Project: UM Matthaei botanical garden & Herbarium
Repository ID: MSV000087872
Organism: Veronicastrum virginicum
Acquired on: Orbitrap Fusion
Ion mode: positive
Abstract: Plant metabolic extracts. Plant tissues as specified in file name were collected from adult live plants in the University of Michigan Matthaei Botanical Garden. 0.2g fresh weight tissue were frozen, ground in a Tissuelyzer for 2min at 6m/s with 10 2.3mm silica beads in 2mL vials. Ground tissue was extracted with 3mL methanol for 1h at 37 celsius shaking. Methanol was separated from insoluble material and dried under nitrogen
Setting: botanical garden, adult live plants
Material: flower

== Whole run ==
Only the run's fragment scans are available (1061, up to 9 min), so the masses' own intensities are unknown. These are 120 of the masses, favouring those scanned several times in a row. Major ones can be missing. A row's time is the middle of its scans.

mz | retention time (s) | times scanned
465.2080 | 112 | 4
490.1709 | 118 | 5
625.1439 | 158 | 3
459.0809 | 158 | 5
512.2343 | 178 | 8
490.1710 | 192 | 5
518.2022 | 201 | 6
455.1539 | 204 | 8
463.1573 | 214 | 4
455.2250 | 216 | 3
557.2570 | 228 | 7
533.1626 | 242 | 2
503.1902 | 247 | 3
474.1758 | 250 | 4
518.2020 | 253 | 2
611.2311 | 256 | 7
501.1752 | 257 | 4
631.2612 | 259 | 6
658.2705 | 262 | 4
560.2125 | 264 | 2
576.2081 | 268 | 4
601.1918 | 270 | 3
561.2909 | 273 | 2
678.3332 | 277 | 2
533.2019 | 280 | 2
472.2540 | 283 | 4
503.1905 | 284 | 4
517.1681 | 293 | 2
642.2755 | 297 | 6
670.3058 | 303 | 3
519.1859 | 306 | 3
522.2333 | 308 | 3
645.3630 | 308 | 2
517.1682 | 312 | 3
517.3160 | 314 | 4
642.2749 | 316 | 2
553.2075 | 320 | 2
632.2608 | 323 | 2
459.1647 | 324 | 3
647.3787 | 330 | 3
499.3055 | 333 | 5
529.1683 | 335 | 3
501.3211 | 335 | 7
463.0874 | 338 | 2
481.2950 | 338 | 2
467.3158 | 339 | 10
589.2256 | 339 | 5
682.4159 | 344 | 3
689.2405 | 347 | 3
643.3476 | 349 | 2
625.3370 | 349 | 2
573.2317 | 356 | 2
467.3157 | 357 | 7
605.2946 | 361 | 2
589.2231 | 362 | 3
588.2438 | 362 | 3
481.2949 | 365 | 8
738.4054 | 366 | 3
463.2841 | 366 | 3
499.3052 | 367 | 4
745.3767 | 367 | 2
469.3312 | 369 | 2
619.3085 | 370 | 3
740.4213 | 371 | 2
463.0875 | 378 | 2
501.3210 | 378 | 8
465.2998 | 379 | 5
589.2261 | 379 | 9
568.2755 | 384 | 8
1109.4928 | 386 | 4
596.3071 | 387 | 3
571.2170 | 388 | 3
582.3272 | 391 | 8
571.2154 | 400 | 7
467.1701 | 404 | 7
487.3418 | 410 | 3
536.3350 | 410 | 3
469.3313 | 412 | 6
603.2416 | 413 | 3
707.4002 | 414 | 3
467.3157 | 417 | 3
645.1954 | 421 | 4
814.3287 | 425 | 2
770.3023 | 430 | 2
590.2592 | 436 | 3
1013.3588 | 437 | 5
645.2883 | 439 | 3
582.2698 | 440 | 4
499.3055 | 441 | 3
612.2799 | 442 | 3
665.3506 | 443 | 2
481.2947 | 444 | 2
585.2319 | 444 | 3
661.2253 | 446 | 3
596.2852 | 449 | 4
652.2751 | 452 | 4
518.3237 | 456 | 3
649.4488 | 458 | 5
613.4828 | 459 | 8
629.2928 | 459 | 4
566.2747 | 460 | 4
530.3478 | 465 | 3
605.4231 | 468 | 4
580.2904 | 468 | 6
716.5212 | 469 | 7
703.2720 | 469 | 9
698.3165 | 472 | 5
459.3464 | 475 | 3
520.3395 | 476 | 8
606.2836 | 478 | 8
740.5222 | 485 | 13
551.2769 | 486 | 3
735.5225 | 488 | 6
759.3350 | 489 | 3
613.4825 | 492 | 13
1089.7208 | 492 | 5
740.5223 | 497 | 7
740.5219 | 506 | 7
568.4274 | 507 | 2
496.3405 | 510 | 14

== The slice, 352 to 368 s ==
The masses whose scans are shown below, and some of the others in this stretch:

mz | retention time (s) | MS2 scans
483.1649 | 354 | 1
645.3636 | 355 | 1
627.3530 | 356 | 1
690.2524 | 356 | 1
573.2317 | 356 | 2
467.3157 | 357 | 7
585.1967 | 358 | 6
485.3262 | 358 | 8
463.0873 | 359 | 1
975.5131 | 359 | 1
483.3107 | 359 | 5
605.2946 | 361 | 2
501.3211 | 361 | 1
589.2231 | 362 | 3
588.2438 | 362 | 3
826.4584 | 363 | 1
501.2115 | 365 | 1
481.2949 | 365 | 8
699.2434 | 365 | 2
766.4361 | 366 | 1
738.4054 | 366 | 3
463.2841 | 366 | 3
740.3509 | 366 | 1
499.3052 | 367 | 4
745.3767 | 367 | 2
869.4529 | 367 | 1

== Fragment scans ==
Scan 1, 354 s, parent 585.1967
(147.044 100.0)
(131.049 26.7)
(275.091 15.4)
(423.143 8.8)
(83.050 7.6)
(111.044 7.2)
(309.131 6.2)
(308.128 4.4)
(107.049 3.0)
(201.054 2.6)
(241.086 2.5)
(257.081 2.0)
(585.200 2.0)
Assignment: The ion is C30H33O12+.
Fragment ions: m/z 585.200 C30H33O12+ precursor; m/z 423.143 C24H23O7+; m/z 275.091 C15H15O5+; m/z 147.044 C9H7O2+; m/z 111.044 C6H7O2+; m/z 83.050 C5H7O+

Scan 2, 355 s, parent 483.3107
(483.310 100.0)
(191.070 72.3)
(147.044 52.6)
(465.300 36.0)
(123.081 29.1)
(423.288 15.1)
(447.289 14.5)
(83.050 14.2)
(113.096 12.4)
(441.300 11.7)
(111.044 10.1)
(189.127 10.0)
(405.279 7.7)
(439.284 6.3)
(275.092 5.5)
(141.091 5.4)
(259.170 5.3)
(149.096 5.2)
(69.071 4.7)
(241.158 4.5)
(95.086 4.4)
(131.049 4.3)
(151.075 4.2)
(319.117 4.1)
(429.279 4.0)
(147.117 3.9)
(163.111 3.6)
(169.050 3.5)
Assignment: The ion is C30H43O5+. Class: Steroids and steroid derivatives.
Fragment ions: m/z 483.310 C30H43O5+ precursor; m/z 465.300 C30H41O4+; m/z 447.289 C30H39O3+; m/z 441.300 C28H41O4+; m/z 439.284 C28H39O4+; m/z 429.279 C30H37O2+; m/z 423.288 C28H39O3+; m/z 405.279 C28H37O2+; m/z 275.092 C15H15O5+; m/z 259.170 C17H23O2+; m/z 241.158 C17H21O+; m/z 191.070 C11H11O3+; m/z 189.127 C13H17O+; m/z 169.050 C8H9O4+; m/z 163.111 C11H15O+; m/z 151.075 C9H11O2+; m/z 149.096 C10H13O+; m/z 147.117 C11H15+; m/z 147.044 C9H7O2+; m/z 141.091 C8H13O2+; m/z 123.081 C8H11O+; m/z 113.096 C7H13O+; m/z 111.044 C6H7O2+; m/z 95.086 C7H11+; m/z 83.050 C5H7O+; m/z 69.071 C5H9+

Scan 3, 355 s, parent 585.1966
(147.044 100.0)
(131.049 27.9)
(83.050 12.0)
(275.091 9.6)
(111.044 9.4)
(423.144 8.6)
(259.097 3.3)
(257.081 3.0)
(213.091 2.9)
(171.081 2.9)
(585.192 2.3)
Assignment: The ion is C30H33O12+.
Fragment ions: m/z 585.192 C30H33O12+ precursor; m/z 423.144 C24H23O7+; m/z 275.091 C15H15O5+; m/z 147.044 C9H7O2+; m/z 111.044 C6H7O2+; m/z 83.050 C5H7O+

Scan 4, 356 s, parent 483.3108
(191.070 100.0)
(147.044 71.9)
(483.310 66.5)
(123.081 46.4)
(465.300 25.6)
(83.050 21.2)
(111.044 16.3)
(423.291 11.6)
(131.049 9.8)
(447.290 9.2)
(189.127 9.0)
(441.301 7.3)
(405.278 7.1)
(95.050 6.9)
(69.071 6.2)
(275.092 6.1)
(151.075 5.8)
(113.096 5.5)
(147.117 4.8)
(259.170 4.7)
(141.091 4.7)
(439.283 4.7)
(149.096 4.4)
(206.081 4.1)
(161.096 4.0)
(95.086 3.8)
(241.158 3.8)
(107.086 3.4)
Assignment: The ion is C30H43O5+.
Fragment ions: m/z 483.310 C30H43O5+ precursor; m/z 465.300 C30H41O4+; m/z 447.290 C30H39O3+; m/z 441.301 C28H41O4+; m/z 439.283 C28H39O4+; m/z 423.291 C28H39O3+; m/z 405.278 C28H37O2+; m/z 275.092 C15H15O5+; m/z 259.170 C17H23O2+; m/z 191.070 C11H11O3+; m/z 189.127 C13H17O+; m/z 161.096 C11H13O+; m/z 151.075 C9H11O2+; m/z 149.096 C10H13O+; m/z 147.117 C11H15+; m/z 147.044 C9H7O2+; m/z 141.091 C8H13O2+; m/z 123.081 C8H11O+; m/z 113.096 C7H13O+; m/z 111.044 C6H7O2+; m/z 95.050 C6H7O+; m/z 83.050 C5H7O+; m/z 69.071 C5H9+

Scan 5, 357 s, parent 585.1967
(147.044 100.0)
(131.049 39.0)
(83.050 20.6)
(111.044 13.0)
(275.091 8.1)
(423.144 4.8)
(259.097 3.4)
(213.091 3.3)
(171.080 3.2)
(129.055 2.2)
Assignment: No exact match. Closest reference: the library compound, CC1OC(OCC2OC(OC(=O)C=Cc3ccccc3)C(O)C(O)C2O)C(OC(=O)C=Cc2ccccc2)C(O)C1O ([M+H-H2O]+ 569.2017), shifted by +15.9949 (+O). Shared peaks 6, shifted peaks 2. Ion formula C30H33O12+. The link is tentative.
Fragment ions: m/z 275.091 C15H15O5+; m/z 259.097 C15H15O4+; m/z 147.044 C9H7O2+; m/z 111.044 C6H7O2+; m/z 83.050 C5H7O+

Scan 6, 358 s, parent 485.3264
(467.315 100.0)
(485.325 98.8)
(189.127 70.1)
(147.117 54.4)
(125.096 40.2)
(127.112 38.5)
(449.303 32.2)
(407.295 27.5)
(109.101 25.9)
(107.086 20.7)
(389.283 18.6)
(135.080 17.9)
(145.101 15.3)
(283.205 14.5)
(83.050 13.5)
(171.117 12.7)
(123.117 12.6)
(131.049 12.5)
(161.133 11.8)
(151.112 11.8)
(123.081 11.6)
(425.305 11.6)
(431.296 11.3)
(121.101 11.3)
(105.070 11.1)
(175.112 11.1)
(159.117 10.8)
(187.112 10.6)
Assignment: The ion is C30H45O5+.
Fragment ions: m/z 485.325 C30H45O5+ precursor; m/z 467.315 C30H43O4+; m/z 431.296 C30H39O2+; m/z 425.305 C28H41O3+; m/z 407.295 C28H39O2+; m/z 389.283 C28H37O+; m/z 283.205 C20H27O+; m/z 189.127 C13H17O+; m/z 187.112 C13H15O+; m/z 175.112 C12H15O+; m/z 171.117 C13H15+; m/z 161.133 C12H17+; m/z 159.117 C12H15+; m/z 151.112 C10H15O+; m/z 147.117 C11H15+; m/z 145.101 C11H13+; m/z 135.080 C9H11O+; m/z 127.112 C8H15O+; m/z 125.096 C8H13O+; m/z 123.117 C9H15+; m/z 123.081 C8H11O+; m/z 121.101 C9H13+; m/z 109.101 C8H13+; m/z 107.086 C8H11+; m/z 105.070 C8H9+; m/z 83.050 C5H7O+

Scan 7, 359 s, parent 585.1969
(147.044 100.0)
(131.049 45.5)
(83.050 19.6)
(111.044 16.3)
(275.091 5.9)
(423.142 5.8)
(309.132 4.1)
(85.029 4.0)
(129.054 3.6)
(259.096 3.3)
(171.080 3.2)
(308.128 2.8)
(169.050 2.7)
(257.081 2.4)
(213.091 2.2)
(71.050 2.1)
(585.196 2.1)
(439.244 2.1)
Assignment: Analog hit: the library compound | CC1OC(OCC2OC(OC(=O)C=Cc3ccccc3)C(O)C(O)C2O)C(OC(=O)C=Cc2ccccc2)C(O)C1O | [M+H-H2O]+ | delta +15.9949 | +O. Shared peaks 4, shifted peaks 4. That gives C30H33O12+. Treat the relationship as a lead only.
Fragment ions: m/z 585.196 C30H33O12+ precursor; m/z 275.091 C15H15O5+; m/z 259.096 C15H15O4+; m/z 147.044 C9H7O2+; m/z 111.044 C6H7O2+; m/z 85.029 C4H5O2+; m/z 83.050 C5H7O+; m/z 71.050 C4H7O+

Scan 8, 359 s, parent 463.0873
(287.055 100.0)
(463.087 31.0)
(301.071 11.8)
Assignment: Ion C21H19O12+, likely [M+H]+ of C21H18O12; structure open. Class: Flavonoids.
Fragment ions: m/z 463.087 C21H19O12+ precursor; m/z 301.071 C16H13O6+; m/z 287.055 C15H11O6+
Chance of each structure: Scutellarein-7-glucuronide, O=C(O)C1OC(Oc2cc3oc(-c4ccc(O)cc4)cc(=O)c3c(O)c2O)C(O)C(O)C1O as [M+H]+, p=0.16; Luteolin 7-glucuronide, O=C(O)C1OC(Oc2cc(O)c3c(=O)cc(-c4ccc(O)c(O)c4)oc3c2)C(O)C(O)C1O as [M+H]+, p=0.12; O=C(O)C1OC(Oc2cc3c(O)cc(O)cc3[o+]c2-c2ccc(O)c(O)c2)C(O)C(O)C1O as [M]+, p=0.06; Luteolin 3'-o-glucuronide, O=C(O)C1OC(Oc2cc(-c3cc(=O)c4c(O)cc(O)cc4o3)ccc2O)C(O)C(O)C1O as [M+H]+, p=0.06; O=C(O)C1OC(Oc2cc(O)c3cc(O)c(-c4ccc(O)c(O)c4)[o+]c3c2)C(O)C(O)C1O as [M]+, p=0.05; something else, p=0.55

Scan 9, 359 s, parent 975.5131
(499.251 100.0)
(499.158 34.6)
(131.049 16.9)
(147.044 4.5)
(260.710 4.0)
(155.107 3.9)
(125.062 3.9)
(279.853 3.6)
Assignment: Best ion formula, uncertain: C48H79O20+. This scan alone may not settle the call.
Fragment ions: m/z 499.251 C32H35O5+; m/z 499.158 C33H23O5+; m/z 147.044 C9H7O2+

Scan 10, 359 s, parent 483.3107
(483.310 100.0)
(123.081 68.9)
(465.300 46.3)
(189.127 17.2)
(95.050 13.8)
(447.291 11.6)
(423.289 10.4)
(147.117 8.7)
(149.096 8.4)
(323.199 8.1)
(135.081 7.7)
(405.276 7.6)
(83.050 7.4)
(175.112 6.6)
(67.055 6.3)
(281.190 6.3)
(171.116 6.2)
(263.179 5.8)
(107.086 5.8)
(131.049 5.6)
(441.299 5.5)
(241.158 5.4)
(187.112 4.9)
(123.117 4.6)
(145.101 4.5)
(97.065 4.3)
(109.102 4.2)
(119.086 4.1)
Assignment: The ion is C30H43O5+.
Fragment ions: m/z 483.310 C30H43O5+ precursor; m/z 465.300 C30H41O4+; m/z 447.291 C30H39O3+; m/z 441.299 C28H41O4+; m/z 423.289 C28H39O3+; m/z 281.190 C20H25O+; m/z 263.179 C20H23+; m/z 241.158 C17H21O+; m/z 189.127 C13H17O+; m/z 187.112 C13H15O+; m/z 175.112 C12H15O+; m/z 171.116 C13H15+; m/z 149.096 C10H13O+; m/z 147.117 C11H15+; m/z 145.101 C11H13+; m/z 135.081 C9H11O+; m/z 123.117 C9H15+; m/z 123.081 C8H11O+; m/z 119.086 C9H11+; m/z 109.102 C8H13+; m/z 107.086 C8H11+; m/z 97.065 C6H9O+; m/z 95.050 C6H7O+; m/z 83.050 C5H7O+; m/z 67.055 C5H7+

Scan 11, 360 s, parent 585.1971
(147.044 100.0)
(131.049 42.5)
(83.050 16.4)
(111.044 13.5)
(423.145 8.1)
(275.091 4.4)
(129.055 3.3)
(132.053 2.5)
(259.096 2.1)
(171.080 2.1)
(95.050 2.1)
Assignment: The ion is C30H33O12+.
Fragment ions: m/z 423.145 C24H23O7+; m/z 275.091 C15H15O5+; m/z 147.044 C9H7O2+; m/z 111.044 C6H7O2+; m/z 83.050 C5H7O+

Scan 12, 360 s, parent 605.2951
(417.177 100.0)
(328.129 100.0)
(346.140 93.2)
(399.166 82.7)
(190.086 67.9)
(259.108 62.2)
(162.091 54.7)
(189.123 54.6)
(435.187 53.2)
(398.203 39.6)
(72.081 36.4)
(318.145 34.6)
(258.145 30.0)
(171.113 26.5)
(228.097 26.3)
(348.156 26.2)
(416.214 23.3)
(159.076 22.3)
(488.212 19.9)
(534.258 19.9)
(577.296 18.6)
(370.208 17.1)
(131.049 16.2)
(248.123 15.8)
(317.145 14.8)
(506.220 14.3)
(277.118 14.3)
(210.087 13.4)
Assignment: Small ions: 159.076 C6H11N2O3+, 72.081 C4H10N+.

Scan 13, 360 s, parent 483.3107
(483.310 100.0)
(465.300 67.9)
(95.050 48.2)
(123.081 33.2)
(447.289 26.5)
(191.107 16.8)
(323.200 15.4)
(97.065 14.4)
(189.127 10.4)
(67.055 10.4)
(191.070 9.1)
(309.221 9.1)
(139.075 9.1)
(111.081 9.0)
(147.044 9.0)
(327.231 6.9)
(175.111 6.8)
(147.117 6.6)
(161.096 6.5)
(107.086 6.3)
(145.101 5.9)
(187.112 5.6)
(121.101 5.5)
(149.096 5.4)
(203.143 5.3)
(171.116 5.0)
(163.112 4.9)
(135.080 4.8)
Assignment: The ion is C30H43O5+.
Fragment ions: m/z 483.310 C30H43O5+ precursor; m/z 465.300 C30H41O4+; m/z 447.289 C30H39O3+; m/z 327.231 C22H31O2+; m/z 323.200 C22H27O2+; m/z 309.221 C22H29O+; m/z 203.143 C14H19O+; m/z 191.107 C12H15O2+; m/z 191.070 C11H11O3+; m/z 189.127 C13H17O+; m/z 187.112 C13H15O+; m/z 175.111 C12H15O+; m/z 163.112 C11H15O+; m/z 161.096 C11H13O+; m/z 149.096 C10H13O+; m/z 147.117 C11H15+; m/z 147.044 C9H7O2+; m/z 145.101 C11H13+; m/z 139.075 C8H11O2+; m/z 135.080 C9H11O+; m/z 123.081 C8H11O+; m/z 121.101 C9H13+; m/z 111.081 C7H11O+; m/z 107.086 C8H11+; m/z 97.065 C6H9O+; m/z 95.050 C6H7O+; m/z 67.055 C5H7+

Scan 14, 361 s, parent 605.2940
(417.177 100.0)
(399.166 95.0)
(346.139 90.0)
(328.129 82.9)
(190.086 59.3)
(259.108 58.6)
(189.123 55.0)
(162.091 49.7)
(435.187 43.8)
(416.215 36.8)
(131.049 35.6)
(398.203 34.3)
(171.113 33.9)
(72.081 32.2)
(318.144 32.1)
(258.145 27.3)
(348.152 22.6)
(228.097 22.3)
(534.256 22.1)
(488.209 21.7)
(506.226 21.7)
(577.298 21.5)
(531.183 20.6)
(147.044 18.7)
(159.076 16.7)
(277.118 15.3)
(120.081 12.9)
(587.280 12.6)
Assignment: Small ions: 159.076 C6H11N2O3+, 120.081 C8H10N+, 72.081 C4H10N+. Ranked ion formulas (unconfirmed): C28H41N6O9+ 0.14.

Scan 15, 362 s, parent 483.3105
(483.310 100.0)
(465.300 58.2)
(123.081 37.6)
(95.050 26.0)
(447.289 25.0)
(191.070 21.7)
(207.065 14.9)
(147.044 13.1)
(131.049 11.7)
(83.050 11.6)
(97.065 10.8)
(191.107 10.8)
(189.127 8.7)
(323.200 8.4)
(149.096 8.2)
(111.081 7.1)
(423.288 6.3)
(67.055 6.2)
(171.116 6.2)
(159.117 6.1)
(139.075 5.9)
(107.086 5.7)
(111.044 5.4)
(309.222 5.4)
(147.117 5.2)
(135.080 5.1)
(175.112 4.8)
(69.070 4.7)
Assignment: The ion is C30H43O5+.
Fragment ions: m/z 483.310 C30H43O5+ precursor; m/z 465.300 C30H41O4+; m/z 447.289 C30H39O3+; m/z 323.200 C22H27O2+; m/z 309.222 C22H29O+; m/z 207.065 C11H11O4+; m/z 191.107 C12H15O2+; m/z 191.070 C11H11O3+; m/z 189.127 C13H17O+; m/z 175.112 C12H15O+; m/z 171.116 C13H15+; m/z 159.117 C12H15+; m/z 149.096 C10H13O+; m/z 147.117 C11H15+; m/z 147.044 C9H7O2+; m/z 139.075 C8H11O2+; m/z 135.080 C9H11O+; m/z 123.081 C8H11O+; m/z 111.081 C7H11O+; m/z 111.044 C6H7O2+; m/z 107.086 C8H11+; m/z 97.065 C6H9O+; m/z 95.050 C6H7O+; m/z 83.050 C5H7O+; m/z 69.070 C5H9+; m/z 67.055 C5H7+
Chance of each structure for C30H46O7 [M+H-2H2O]+: Cucurbitacin F, CC(C)(O)C=CC(=O)C(C)(O)C1C(O)CC2(C)C3CC=C4C(CC(O)C(O)C4(C)C)C3(C)C(=O)CC12C, p=0.13; something else, p=0.87

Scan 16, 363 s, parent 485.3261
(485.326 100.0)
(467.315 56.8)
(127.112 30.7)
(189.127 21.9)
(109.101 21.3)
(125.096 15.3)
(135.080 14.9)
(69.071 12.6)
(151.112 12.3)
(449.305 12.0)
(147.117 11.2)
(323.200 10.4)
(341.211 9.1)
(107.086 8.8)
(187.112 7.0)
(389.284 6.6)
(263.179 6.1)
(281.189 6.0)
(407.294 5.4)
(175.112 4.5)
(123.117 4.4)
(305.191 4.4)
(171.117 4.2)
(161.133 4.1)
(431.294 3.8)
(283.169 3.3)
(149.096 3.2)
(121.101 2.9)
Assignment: The ion is C30H45O5+. Class: Steroids and steroid derivatives.
Fragment ions: m/z 485.326 C30H45O5+ precursor; m/z 467.315 C30H43O4+; m/z 449.305 C30H41O3+; m/z 431.294 C30H39O2+; m/z 407.294 C28H39O2+; m/z 389.284 C28H37O+; m/z 341.211 C22H29O3+; m/z 323.200 C22H27O2+; m/z 283.169 C19H23O2+; m/z 263.179 C20H23+; m/z 189.127 C13H17O+; m/z 187.112 C13H15O+; m/z 175.112 C12H15O+; m/z 171.117 C13H15+; m/z 161.133 C12H17+; m/z 151.112 C10H15O+; m/z 149.096 C10H13O+; m/z 147.117 C11H15+; m/z 135.080 C9H11O+; m/z 127.112 C8H15O+; m/z 125.096 C8H13O+; m/z 123.117 C9H15+; m/z 121.101 C9H13+; m/z 109.101 C8H13+; m/z 107.086 C8H11+; m/z 69.071 C5H9+

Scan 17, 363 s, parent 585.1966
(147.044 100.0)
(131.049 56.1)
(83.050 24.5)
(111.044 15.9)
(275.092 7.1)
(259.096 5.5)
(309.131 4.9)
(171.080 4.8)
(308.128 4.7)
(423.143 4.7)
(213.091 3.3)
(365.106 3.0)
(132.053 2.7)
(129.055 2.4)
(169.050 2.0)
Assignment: The ion is C30H33O12+.
Fragment ions: m/z 423.143 C24H23O7+; m/z 275.092 C15H15O5+; m/z 259.096 C15H15O4+; m/z 171.080 C12H11O+; m/z 147.044 C9H7O2+; m/z 111.044 C6H7O2+; m/z 83.050 C5H7O+

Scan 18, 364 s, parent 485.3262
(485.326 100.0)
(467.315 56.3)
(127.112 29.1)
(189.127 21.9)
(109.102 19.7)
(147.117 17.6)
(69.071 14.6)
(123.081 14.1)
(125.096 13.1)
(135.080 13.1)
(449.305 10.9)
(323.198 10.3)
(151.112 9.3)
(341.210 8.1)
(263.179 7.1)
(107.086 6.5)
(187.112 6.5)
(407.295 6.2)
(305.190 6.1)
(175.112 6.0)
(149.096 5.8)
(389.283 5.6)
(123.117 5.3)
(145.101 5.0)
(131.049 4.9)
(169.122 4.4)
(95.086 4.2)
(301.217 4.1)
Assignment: The ion is C30H45O5+. Class: Steroids and steroid derivatives.
Fragment ions: m/z 485.326 C30H45O5+ precursor; m/z 467.315 C30H43O4+; m/z 449.305 C30H41O3+; m/z 407.295 C28H39O2+; m/z 389.283 C28H37O+; m/z 341.210 C22H29O3+; m/z 301.217 C20H29O2+; m/z 263.179 C20H23+; m/z 189.127 C13H17O+; m/z 187.112 C13H15O+; m/z 175.112 C12H15O+; m/z 169.122 C10H17O2+; m/z 151.112 C10H15O+; m/z 149.096 C10H13O+; m/z 147.117 C11H15+; m/z 145.101 C11H13+; m/z 135.080 C9H11O+; m/z 127.112 C8H15O+; m/z 125.096 C8H13O+; m/z 123.117 C9H15+; m/z 123.081 C8H11O+; m/z 109.102 C8H13+; m/z 107.086 C8H11+; m/z 95.086 C7H11+; m/z 69.071 C5H9+

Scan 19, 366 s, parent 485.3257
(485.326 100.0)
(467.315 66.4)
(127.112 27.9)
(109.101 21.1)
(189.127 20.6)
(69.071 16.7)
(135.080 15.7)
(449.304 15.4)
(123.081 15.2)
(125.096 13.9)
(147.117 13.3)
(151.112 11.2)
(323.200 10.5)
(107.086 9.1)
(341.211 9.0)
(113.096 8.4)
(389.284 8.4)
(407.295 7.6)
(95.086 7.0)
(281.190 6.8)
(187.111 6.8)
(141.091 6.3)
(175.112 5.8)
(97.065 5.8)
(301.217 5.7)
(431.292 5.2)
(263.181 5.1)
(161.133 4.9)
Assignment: The ion is C30H45O5+.
Fragment ions: m/z 485.326 C30H45O5+ precursor; m/z 467.315 C30H43O4+; m/z 449.304 C30H41O3+; m/z 407.295 C28H39O2+; m/z 389.284 C28H37O+; m/z 341.211 C22H29O3+; m/z 323.200 C22H27O2+; m/z 301.217 C20H29O2+; m/z 281.190 C20H25O+; m/z 263.181 C20H23+; m/z 189.127 C13H17O+; m/z 187.111 C13H15O+; m/z 175.112 C12H15O+; m/z 161.133 C12H17+; m/z 151.112 C10H15O+; m/z 147.117 C11H15+; m/z 141.091 C8H13O2+; m/z 135.080 C9H11O+; m/z 127.112 C8H15O+; m/z 125.096 C8H13O+; m/z 123.081 C8H11O+; m/z 113.096 C7H13O+; m/z 109.101 C8H13+; m/z 107.086 C8H11+; m/z 97.065 C6H9O+; m/z 95.086 C7H11+; m/z 69.071 C5H9+

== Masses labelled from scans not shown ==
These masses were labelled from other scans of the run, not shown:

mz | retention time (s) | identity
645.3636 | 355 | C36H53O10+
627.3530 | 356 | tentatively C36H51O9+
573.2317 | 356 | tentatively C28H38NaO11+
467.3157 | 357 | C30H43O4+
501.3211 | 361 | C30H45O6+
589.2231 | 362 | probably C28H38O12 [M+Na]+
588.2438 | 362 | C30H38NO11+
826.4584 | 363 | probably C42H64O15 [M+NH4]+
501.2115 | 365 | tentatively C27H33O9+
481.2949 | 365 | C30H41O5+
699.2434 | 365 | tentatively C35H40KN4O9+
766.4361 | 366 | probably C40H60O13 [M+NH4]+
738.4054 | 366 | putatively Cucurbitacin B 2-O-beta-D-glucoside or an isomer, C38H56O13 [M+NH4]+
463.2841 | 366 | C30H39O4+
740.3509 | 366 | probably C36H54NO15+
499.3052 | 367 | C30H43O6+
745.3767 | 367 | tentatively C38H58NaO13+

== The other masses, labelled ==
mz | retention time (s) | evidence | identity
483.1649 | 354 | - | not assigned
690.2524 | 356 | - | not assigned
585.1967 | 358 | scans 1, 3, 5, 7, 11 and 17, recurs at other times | C30H33O12+ (perhaps background, or a peak's tail)
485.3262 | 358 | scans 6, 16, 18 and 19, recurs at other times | C30H45O5+ (perhaps background, or a peak's tail)
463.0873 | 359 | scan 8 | probably C21H18O12 [M+H]+
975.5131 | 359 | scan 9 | tentatively C48H79O20+
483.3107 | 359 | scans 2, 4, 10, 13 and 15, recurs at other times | C30H43O5+ (perhaps background, or a peak's tail)
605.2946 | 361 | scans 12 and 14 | not assigned
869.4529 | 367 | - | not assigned